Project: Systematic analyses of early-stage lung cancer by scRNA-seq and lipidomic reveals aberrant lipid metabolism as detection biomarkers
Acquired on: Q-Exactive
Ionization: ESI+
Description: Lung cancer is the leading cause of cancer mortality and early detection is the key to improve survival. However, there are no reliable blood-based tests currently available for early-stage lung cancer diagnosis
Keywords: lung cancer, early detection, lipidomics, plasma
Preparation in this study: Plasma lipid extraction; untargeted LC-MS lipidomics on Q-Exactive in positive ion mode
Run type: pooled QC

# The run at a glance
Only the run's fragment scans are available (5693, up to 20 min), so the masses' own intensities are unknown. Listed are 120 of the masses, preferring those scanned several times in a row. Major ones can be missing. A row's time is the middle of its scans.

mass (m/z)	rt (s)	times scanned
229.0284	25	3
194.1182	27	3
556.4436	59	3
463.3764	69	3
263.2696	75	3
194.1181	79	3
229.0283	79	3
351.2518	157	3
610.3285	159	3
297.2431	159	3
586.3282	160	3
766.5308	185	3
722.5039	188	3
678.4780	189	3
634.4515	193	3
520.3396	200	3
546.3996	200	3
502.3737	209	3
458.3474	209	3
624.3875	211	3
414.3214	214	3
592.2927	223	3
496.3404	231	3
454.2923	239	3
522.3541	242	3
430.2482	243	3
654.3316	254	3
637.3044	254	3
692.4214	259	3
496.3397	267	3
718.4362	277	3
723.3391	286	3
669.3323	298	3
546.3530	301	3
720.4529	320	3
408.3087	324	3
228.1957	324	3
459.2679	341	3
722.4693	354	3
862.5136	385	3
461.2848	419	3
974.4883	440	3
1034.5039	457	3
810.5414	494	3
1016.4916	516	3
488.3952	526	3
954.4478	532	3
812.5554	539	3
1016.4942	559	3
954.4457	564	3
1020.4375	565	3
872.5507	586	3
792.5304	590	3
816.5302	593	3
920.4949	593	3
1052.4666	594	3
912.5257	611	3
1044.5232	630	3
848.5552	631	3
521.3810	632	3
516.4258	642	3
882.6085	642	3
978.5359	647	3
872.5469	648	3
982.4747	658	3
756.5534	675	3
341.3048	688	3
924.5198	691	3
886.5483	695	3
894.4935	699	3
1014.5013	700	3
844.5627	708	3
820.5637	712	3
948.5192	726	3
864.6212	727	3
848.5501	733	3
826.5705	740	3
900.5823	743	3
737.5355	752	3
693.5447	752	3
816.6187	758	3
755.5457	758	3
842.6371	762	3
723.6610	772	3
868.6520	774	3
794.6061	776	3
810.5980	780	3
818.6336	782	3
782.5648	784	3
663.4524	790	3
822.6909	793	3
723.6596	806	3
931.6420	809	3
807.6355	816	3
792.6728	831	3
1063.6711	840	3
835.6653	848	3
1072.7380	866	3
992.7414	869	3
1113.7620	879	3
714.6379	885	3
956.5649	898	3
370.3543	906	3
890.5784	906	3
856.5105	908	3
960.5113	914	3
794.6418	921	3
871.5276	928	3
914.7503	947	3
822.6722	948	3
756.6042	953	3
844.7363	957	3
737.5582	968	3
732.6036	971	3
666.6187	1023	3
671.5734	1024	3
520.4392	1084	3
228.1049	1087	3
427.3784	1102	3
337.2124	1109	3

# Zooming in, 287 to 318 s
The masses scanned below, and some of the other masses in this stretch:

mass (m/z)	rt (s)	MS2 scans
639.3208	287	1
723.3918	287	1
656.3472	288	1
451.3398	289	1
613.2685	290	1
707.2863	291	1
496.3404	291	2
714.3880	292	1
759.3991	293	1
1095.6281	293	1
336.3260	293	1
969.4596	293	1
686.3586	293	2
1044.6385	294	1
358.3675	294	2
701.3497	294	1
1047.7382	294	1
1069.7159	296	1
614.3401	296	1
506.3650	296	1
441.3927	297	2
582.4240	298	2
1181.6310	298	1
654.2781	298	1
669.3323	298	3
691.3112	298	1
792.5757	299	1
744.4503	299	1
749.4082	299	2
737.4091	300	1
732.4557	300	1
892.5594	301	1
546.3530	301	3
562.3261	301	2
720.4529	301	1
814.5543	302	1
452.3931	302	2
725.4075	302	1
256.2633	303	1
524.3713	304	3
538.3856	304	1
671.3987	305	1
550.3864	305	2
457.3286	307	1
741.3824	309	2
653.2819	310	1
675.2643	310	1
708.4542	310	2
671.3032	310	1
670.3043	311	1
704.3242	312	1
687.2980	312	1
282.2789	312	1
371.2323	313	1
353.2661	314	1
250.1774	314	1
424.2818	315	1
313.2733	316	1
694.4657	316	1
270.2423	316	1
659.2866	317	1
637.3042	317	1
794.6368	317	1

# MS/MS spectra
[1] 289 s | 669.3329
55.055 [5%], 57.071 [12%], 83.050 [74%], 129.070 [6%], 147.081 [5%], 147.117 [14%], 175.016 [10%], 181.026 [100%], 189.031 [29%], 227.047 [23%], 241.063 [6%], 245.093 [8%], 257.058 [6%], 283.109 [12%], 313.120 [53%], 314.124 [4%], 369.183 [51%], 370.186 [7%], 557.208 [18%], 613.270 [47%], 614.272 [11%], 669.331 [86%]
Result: Ion C34H55O9P2+, likely [M+H]+ of C34H54O9P2; structure open.
Candidates for C34H54O9P2 [M+H]+, with the chance of each:
  COP(=O)(OCC1(CO)COP(=O)(Oc2ccc(C(C)(C)C)cc2C(C)(C)C)OC1)Oc1ccc(C(C)(C)C)cc1C(C)(C)C (in silico) 0.19
  something else 0.81
Assigned peaks:
  669.331 C34H55O9P2+ (precursor)
  613.270 C30H47O9P2+ loss of C4H8
  557.208 C26H39O9P2+
  369.183 C19H30O5P+
  313.120 C15H22O5P+
  283.109 C14H20O4P+
  257.058 C11H14O5P+
  245.093 C11H18O4P+
  241.063 C11H14O4P+
  227.047 C10H12O4P+
  189.031 C7H10O4P+
  181.026 C5H10O5P+
  175.016 C6H8O4P+
  147.117 C11H15+
  147.081 C10H11O+
  129.070 C10H9+
  83.050 C5H7O+
  57.071 C4H9+
  55.055 C4H7+

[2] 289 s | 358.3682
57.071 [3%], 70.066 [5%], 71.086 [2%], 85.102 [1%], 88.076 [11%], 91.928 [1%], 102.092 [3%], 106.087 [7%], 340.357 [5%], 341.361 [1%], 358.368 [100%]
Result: Ion formula C22H48NO2+; adduct and structure open.
Assigned peaks:
  358.368 C22H48NO2+ (precursor)
  340.357 C22H46NO+ loss of H2O
  85.102 C6H13+
  71.086 C5H11+
  57.071 C4H9+

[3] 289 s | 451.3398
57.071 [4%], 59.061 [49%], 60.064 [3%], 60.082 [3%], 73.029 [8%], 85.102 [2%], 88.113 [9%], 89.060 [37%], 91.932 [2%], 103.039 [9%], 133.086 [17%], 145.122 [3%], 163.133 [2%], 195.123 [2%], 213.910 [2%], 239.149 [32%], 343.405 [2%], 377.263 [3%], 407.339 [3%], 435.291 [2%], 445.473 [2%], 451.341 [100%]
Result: Low-mass fragments fit 103.039 C4H7O3+, 89.060 C4H9O2+, 88.113 C5H14N+, 73.029 C3H5O2+, 60.082 C3H10N+, 59.061 C2H7N2+, 57.071 C4H9+. Possible markers: 89.060 (polyethylene glycol unit). No confident formula. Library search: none.

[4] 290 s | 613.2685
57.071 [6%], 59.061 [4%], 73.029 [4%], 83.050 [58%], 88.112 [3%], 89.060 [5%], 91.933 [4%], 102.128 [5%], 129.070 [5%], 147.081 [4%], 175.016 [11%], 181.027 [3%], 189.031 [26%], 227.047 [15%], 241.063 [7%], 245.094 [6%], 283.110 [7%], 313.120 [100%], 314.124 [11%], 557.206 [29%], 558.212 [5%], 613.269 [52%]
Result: Neutral losses: C4H8 to 557.206. Low-mass fragments fit 129.070 C10H9+, 89.060 C4H9O2+, 83.050 C5H7O+, 57.071 C4H9+. No confident formula. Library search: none.

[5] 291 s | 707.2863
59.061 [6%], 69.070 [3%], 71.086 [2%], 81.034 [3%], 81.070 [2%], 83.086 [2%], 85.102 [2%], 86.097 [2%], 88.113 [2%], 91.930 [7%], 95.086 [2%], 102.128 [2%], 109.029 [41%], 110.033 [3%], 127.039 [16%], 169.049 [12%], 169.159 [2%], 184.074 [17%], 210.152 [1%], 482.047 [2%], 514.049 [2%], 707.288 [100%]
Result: Low-mass fragments fit 81.034 C5H5O+, 69.070 C5H9+, 59.061 C2H7N2+. No confident formula. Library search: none.

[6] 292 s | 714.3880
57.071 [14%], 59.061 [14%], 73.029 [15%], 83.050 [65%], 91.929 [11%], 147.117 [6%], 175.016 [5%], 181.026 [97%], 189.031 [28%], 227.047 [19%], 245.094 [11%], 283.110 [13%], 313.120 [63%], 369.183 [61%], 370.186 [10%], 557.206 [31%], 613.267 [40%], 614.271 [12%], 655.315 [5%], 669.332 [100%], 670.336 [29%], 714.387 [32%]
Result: Neutral losses: C2H7N to 669.332. Low-mass fragments fit 147.117 C11H15+, 83.050 C5H7O+, 73.029 C3H5O2+, 59.061 C2H7N2+, 57.071 C4H9+. No confident formula. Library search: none.

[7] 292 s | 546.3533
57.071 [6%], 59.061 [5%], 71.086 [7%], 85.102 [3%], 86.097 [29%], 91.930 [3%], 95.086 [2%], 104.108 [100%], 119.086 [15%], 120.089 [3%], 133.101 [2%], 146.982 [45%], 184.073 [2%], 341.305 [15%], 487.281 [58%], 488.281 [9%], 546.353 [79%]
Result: [M+Na]+ of LPC 18:0, C26H54NO7P; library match, given at the level the spectrum supports.
Assigned peaks:
  546.353 C26H54NNaO7P+ (precursor)
  487.281 C23H45NaO7P+ loss of C3H9N
  341.305 C21H41O3+
  146.982 C2H5NaO4P+
  104.108 C5H14NO+
  95.086 C7H11+
  86.097 C5H12N+
  85.102 C6H13+
  71.086 C5H11+
  57.071 C4H9+

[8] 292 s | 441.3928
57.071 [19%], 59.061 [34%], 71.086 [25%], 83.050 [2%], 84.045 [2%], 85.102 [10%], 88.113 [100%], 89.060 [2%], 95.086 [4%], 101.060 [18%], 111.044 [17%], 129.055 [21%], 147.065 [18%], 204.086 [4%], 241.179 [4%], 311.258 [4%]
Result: Ion C27H53O4+, likely [M+H]+ of C27H52O4; structure open. Some main peaks are unassigned, so the spectrum may be mixed.

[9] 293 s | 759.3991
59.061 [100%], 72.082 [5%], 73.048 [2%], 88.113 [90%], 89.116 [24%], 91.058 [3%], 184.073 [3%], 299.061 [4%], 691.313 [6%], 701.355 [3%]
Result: Low-mass fragments fit 88.113 C5H14N+, 72.082 C4H10N+, 59.061 C2H7N2+. No confident formula. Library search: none.

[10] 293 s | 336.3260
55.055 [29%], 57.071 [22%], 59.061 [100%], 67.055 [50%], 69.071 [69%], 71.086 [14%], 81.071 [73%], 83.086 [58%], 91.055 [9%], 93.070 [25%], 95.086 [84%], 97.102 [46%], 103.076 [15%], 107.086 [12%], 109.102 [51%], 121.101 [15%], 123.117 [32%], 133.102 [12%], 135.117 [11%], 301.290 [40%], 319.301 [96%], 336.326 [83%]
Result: Ion formula C22H42NO+; adduct and structure open. A better scan would help confirm this.
Assigned peaks:
  336.326 C22H42NO+ (precursor)
  319.301 C22H39O+ loss of NH3
  301.290 C22H37+ loss of H2O + NH3
  135.117 C10H15+
  133.102 C10H13+
  123.117 C9H15+
  121.101 C9H13+
  109.102 C8H13+
  107.086 C8H11+
  97.102 C7H13+
  95.086 C7H11+
  93.070 C7H9+
  91.055 C7H7+
  83.086 C6H11+
  81.071 C6H9+
  71.086 C5H11+
  69.071 C5H9+
  67.055 C5H7+
  57.071 C4H9+
  55.055 C4H7+

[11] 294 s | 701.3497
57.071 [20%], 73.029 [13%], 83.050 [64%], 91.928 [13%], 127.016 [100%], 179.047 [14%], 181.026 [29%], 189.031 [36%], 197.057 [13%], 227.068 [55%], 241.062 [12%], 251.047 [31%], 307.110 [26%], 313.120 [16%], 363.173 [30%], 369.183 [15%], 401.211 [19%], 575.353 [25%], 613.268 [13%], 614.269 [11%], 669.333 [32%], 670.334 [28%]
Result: Low-mass fragments fit 83.050 C5H7O+, 73.029 C3H5O2+, 57.071 C4H9+. No confident formula. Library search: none.

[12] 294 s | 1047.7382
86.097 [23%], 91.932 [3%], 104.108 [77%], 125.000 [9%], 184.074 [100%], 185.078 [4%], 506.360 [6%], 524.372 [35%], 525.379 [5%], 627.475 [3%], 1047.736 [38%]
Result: Ion formula C52H109N2O14P2+; adduct and structure open.
Assigned peaks:
  1047.736 C52H109N2O14P2+ (precursor)
  125.000 C2H6O4P+
  104.108 C5H14NO+
  86.097 C5H12N+

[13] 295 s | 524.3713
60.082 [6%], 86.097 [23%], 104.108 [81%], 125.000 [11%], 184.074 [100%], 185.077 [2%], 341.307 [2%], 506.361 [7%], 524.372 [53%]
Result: Lipid: LPC 18:0 (C26H54NO7P, [M+H]+). Branching and the place of the chain on the backbone are not determined.
Assigned peaks:
  524.372 C26H55NO7P+ (precursor)
  506.361 C26H53NO6P+ loss of H2O
  125.000 C2H6O4P+
  104.108 C5H14NO+
  86.097 C5H12N+
  60.082 C3H10N+

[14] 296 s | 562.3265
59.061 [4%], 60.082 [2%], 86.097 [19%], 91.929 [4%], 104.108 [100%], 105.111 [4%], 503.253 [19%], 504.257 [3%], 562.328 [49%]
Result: Appears at about the same time as scan 7, and together they fit one molecule, C26H54NO7P, as [M+Na]+ there and [M+K]+ here. A weak lead: LPC 18:0, C26H54NO7P, [M+K]+.
Assigned peaks:
  562.328 C26H54KNO7P+ (precursor)
  503.253 C23H45KO7P+ loss of C3H9N
  104.108 C5H14NO+
  86.097 C5H12N+

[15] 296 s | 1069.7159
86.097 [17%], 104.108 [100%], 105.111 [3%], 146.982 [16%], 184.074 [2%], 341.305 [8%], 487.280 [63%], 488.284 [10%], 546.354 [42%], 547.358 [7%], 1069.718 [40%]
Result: Elutes with scan 7, and the two masses fit one molecule, C26H54NO7P, as [M+Na]+ there and [2M+Na]+ here. That would make the ion C52H108N2NaO14P2+.
Assigned peaks:
  1069.718 C52H108N2NaO14P2+ (precursor)
  146.982 C2H5NaO4P+
  104.108 C5H14NO+
  86.097 C5H12N+

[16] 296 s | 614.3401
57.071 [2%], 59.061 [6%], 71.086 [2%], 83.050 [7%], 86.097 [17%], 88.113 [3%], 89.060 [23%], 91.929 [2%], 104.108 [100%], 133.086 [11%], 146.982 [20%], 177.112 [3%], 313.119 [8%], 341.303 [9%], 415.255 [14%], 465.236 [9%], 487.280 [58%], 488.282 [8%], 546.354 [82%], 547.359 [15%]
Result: Low-mass fragments fit 104.108 C5H14NO+, 89.060 C4H9O2+, 86.097 C5H12N+, 83.050 C5H7O+, 59.061 C2H7N2+. Possible markers: 104.108 (choline), 89.060 (polyethylene glycol unit). No confident formula. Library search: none.

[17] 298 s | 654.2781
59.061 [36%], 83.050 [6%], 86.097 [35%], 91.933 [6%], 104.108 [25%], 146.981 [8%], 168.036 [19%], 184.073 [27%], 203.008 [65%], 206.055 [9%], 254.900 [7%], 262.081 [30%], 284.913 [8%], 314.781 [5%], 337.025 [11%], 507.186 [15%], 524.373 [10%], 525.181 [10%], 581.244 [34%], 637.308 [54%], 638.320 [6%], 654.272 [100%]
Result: Low-mass fragments fit 104.108 C5H14NO+, 86.097 C5H12N+, 59.061 C2H7N2+. Possible markers: 104.108 (choline). No confident formula. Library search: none.

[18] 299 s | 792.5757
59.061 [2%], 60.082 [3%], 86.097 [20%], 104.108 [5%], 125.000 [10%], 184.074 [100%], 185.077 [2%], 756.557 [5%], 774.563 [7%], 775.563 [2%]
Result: [M+H]+ of PC 34:1;O2, C42H82NO10P.
Assigned peaks:
  774.563 C42H81NO9P+ loss of H2O
  756.557 C42H79NO8P+ loss of 2 H2O
  125.000 C2H6O4P+
  104.108 C5H14NO+
  86.097 C5H12N+

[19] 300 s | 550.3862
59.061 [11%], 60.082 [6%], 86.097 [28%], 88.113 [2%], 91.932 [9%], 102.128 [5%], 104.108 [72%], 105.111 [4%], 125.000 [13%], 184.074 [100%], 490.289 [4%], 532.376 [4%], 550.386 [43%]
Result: lysophosphatidylcholine; LPC 20:1; C28H56NO7P; [M+H]+. Double-bond position and branching are not determined.
Assigned peaks:
  550.386 C28H57NO7P+ (precursor)
  125.000 C2H6O4P+
  104.108 C5H14NO+
  102.128 C6H16N+
  86.097 C5H12N+
  60.082 C3H10N+

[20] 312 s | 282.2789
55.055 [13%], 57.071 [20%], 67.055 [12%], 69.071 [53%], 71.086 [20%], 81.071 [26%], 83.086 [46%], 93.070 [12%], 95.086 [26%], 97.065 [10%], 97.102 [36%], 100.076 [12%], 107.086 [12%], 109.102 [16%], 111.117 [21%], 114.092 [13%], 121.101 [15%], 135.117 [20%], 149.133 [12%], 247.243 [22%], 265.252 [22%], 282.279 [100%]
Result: Ion formula C18H36NO+; adduct and structure open.
Assigned peaks:
  282.279 C18H36NO+ (precursor)
  265.252 C18H33O+ loss of NH3
  247.243 C18H31+ loss of H2O + NH3
  149.133 C11H17+
  135.117 C10H15+
  121.101 C9H13+
  114.092 C6H12NO+
  111.117 C8H15+
  109.102 C8H13+
  107.086 C8H11+
  100.076 C5H10NO+
  97.102 C7H13+
  97.065 C6H9O+
  95.086 C7H11+
  93.070 C7H9+
  83.086 C6H11+
  81.071 C6H9+
  71.086 C5H11+
  69.071 C5H9+
  67.055 C5H7+
  57.071 C4H9+
  55.055 C4H7+

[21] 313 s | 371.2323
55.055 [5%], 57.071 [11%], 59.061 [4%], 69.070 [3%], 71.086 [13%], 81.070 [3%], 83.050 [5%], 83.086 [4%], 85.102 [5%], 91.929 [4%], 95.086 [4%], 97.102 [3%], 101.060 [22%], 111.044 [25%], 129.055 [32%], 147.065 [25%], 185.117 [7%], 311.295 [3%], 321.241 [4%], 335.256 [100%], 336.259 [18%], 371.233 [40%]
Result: Ion C19H37ClNaO3+, likely [M+Na]+ of C19H37ClO3; structure open.
Candidates for C19H37ClO3 [M+Na]+, with the chance of each:
  methyl 9-chloro-10-hydroxyoctadecanoate, CCCCCCCCC(O)C(Cl)CCCCCCCC(=O)OC 0.11
  methyl 10-chloro-9-hydroxyoctadecanoate, CCCCCCCCC(Cl)C(O)CCCCCCCC(=O)OC 0.09
  (3-chloro-2-hydroxypropyl) hexadecanoate, CCCCCCCCCCCCCCCC(=O)OCC(O)CCl 0.08
  methyl 11-chloro-12-hydroxyoctadecanoate, CCCCCCC(O)C(Cl)CCCCCCCCCC(=O)OC 0.06
  methyl 12-chloro-11-hydroxyoctadecanoate, CCCCCCC(Cl)C(O)CCCCCCCCCC(=O)OC 0.05
  something else 0.61
Assigned peaks:
  371.233 C19H37ClNaO3+ (precursor)
  335.256 C19H36NaO3+ loss of HCl
  101.060 C5H9O2+
  85.102 C6H13+
  83.050 C5H7O+
  71.086 C5H11+
  57.071 C4H9+
  55.055 C4H7+

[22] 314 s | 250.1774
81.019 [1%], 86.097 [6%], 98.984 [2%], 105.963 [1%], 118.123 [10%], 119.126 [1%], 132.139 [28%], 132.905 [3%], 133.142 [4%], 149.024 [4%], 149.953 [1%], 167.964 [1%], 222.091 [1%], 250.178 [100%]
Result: Ion formula C13H25NNaO2+; adduct and structure open. This ion alone may not settle the call.
Assigned peaks:
  250.178 C13H25NNaO2+ (precursor)
  132.139 C7H18NO+
  118.123 C6H16NO+
  86.097 C5H12N+

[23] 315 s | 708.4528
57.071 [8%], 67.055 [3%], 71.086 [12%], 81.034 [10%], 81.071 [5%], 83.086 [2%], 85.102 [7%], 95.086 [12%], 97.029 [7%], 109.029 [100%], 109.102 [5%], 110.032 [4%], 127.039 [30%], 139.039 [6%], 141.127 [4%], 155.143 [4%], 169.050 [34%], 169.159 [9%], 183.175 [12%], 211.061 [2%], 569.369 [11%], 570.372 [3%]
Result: Ion C35H66NO13+, likely [M+NH4]+ of C35H62O13; structure open. Likely class: Saccharolipids.
Candidates for C35H62O13 [M+NH4]+, with the chance of each:
  CCCCCCCCCCCC(=O)OC1C(OCC(O)C(O)CO)OC(COC(C)=O)C(OC(C)=O)C1OC(=O)CCCCCCCC (in silico) 0.17
  something else 0.83
Assigned peaks:
  183.175 C12H23O+
  169.159 C11H21O+
  169.050 C8H9O4+
  139.039 C7H7O3+
  127.039 C6H7O3+
  109.102 C8H13+
  109.029 C6H5O2+
  97.029 C5H5O2+
  95.086 C7H11+
  85.102 C6H13+
  81.071 C6H9+
  81.034 C5H5O+
  71.086 C5H11+
  57.071 C4H9+

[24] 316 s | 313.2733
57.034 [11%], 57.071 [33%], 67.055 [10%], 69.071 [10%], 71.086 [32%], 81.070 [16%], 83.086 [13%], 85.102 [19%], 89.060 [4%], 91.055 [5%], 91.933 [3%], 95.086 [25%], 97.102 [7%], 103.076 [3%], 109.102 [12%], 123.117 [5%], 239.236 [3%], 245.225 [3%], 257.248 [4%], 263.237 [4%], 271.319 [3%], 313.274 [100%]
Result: Ion formula C19H37O3+; adduct and structure open.
Assigned peaks:
  313.274 C19H37O3+ (precursor)
  263.237 C18H31O+
  257.248 C16H33O2+ loss of C3H4O
  123.117 C9H15+
  109.102 C8H13+
  103.076 C5H11O2+
  97.102 C7H13+
  95.086 C7H11+
  91.055 C7H7+
  85.102 C6H13+
  83.086 C6H11+
  81.070 C6H9+
  71.086 C5H11+
  69.071 C5H9+
  67.055 C5H7+
  57.071 C4H9+
  57.034 C3H5O+

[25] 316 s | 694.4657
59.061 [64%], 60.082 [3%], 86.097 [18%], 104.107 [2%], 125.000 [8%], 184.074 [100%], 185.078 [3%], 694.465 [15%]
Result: Likely the lipid PC 27:1;O2 (C35H69NO10P, [M]+).
Assigned peaks:
  694.465 C35H69NO10P+ (precursor)
  125.000 C2H6O4P+
  86.097 C5H12N+

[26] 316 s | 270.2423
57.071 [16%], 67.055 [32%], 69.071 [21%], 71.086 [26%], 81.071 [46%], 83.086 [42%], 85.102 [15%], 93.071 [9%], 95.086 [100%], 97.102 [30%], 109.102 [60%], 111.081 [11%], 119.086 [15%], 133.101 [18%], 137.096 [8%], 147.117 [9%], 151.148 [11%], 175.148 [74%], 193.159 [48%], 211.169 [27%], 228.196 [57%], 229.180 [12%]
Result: Ion formula C16H32NO2+; adduct and structure open.
Assigned peaks:
  228.196 C13H26NO2+ loss of C3H6
  211.169 C13H23O2+ loss of C3H9N
  193.159 C13H21O+
  175.148 C13H19+
  151.148 C11H19+
  147.117 C11H15+
  137.096 C9H13O+
  133.101 C10H13+
  119.086 C9H11+
  111.081 C7H11O+
  109.102 C8H13+
  97.102 C7H13+
  95.086 C7H11+
  93.071 C7H9+
  85.102 C6H13+
  83.086 C6H11+
  81.071 C6H9+
  71.086 C5H11+
  69.071 C5H9+
  67.055 C5H7+
  57.071 C4H9+

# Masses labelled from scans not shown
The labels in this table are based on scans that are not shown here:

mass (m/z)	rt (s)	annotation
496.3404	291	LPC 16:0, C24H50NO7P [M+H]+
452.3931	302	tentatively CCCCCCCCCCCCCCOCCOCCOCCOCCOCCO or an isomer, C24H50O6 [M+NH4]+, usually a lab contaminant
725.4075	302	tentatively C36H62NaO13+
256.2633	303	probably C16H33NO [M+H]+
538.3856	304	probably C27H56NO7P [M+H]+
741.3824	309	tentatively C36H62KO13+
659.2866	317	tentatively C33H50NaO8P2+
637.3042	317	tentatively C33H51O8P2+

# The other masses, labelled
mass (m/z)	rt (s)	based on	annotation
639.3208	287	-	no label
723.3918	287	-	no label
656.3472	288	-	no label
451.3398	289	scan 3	no label
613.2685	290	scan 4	no label
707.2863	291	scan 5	no label
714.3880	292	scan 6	no label
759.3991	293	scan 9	no label
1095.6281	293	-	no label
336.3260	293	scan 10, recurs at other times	probably C22H42NO+ (perhaps background, or a peak's tail)
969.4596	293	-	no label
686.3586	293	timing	probably [M+NH4]+ of the molecule that gives 669.3323 (C34H54O9P2)
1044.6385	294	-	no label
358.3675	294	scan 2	C22H48NO2+
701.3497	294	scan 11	no label
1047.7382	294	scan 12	C52H109N2O14P2+
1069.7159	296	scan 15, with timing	probably [2M+Na]+ of the molecule that gives 546.3530 (putatively LPC 18:0)
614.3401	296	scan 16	no label
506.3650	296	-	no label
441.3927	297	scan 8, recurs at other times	probably C27H52O4 [M+H]+ (the spectrum may be mixed) (perhaps background, or a peak's tail)
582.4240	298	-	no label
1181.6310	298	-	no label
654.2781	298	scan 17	no label
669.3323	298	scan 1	probably C34H54O9P2 [M+H]+
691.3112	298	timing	probably [M+Na]+ of the molecule that gives 669.3323 (C34H54O9P2)
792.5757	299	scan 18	PC 34:1;O2, C42H82NO10P [M+H]+
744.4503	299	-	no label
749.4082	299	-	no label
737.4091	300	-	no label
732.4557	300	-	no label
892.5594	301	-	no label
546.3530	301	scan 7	putatively LPC 18:0, C26H54NO7P [M+Na]+
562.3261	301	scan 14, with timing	probably [M+K]+ of the molecule that gives 546.3530 (putatively LPC 18:0)
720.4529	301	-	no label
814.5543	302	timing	probably [M+Na]+ of the molecule that gives 792.5757 (PC 34:1;O2)
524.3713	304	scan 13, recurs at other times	LPC 18:0, C26H54NO7P [M+H]+ (perhaps background, or a peak's tail)
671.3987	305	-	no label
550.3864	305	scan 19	LPC 20:1, C28H56NO7P [M+H]+
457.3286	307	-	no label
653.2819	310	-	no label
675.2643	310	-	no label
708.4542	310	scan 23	probably C35H62O13 [M+NH4]+
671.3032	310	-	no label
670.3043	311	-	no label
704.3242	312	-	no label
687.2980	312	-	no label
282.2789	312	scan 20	C18H36NO+
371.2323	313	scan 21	probably C19H37ClO3 [M+Na]+
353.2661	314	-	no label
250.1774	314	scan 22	probably C13H25NNaO2+
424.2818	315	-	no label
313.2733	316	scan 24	C19H37O3+
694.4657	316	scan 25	likely PC 27:1;O2, C35H69NO10P [M]+
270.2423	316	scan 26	C16H32NO2+
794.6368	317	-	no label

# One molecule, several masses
- At 298 s, 3 masses probably come from one molecule, C34H54O9P2: 669.3323 [M+H]+, 691.3112 [M+Na]+ and 686.3586 [M+NH4]+.
- At 299 s, 2 masses probably come from one molecule, PC 34:1;O2 (C42H82NO10P): 792.5757 [M+H]+ and 814.5543 [M+Na]+.
- At 301 s, 3 masses probably come from one molecule, putatively LPC 18:0 (C26H54NO7P): 546.3530 [M+Na]+, 562.3261 [M+K]+ and 1069.7159 [2M+Na]+.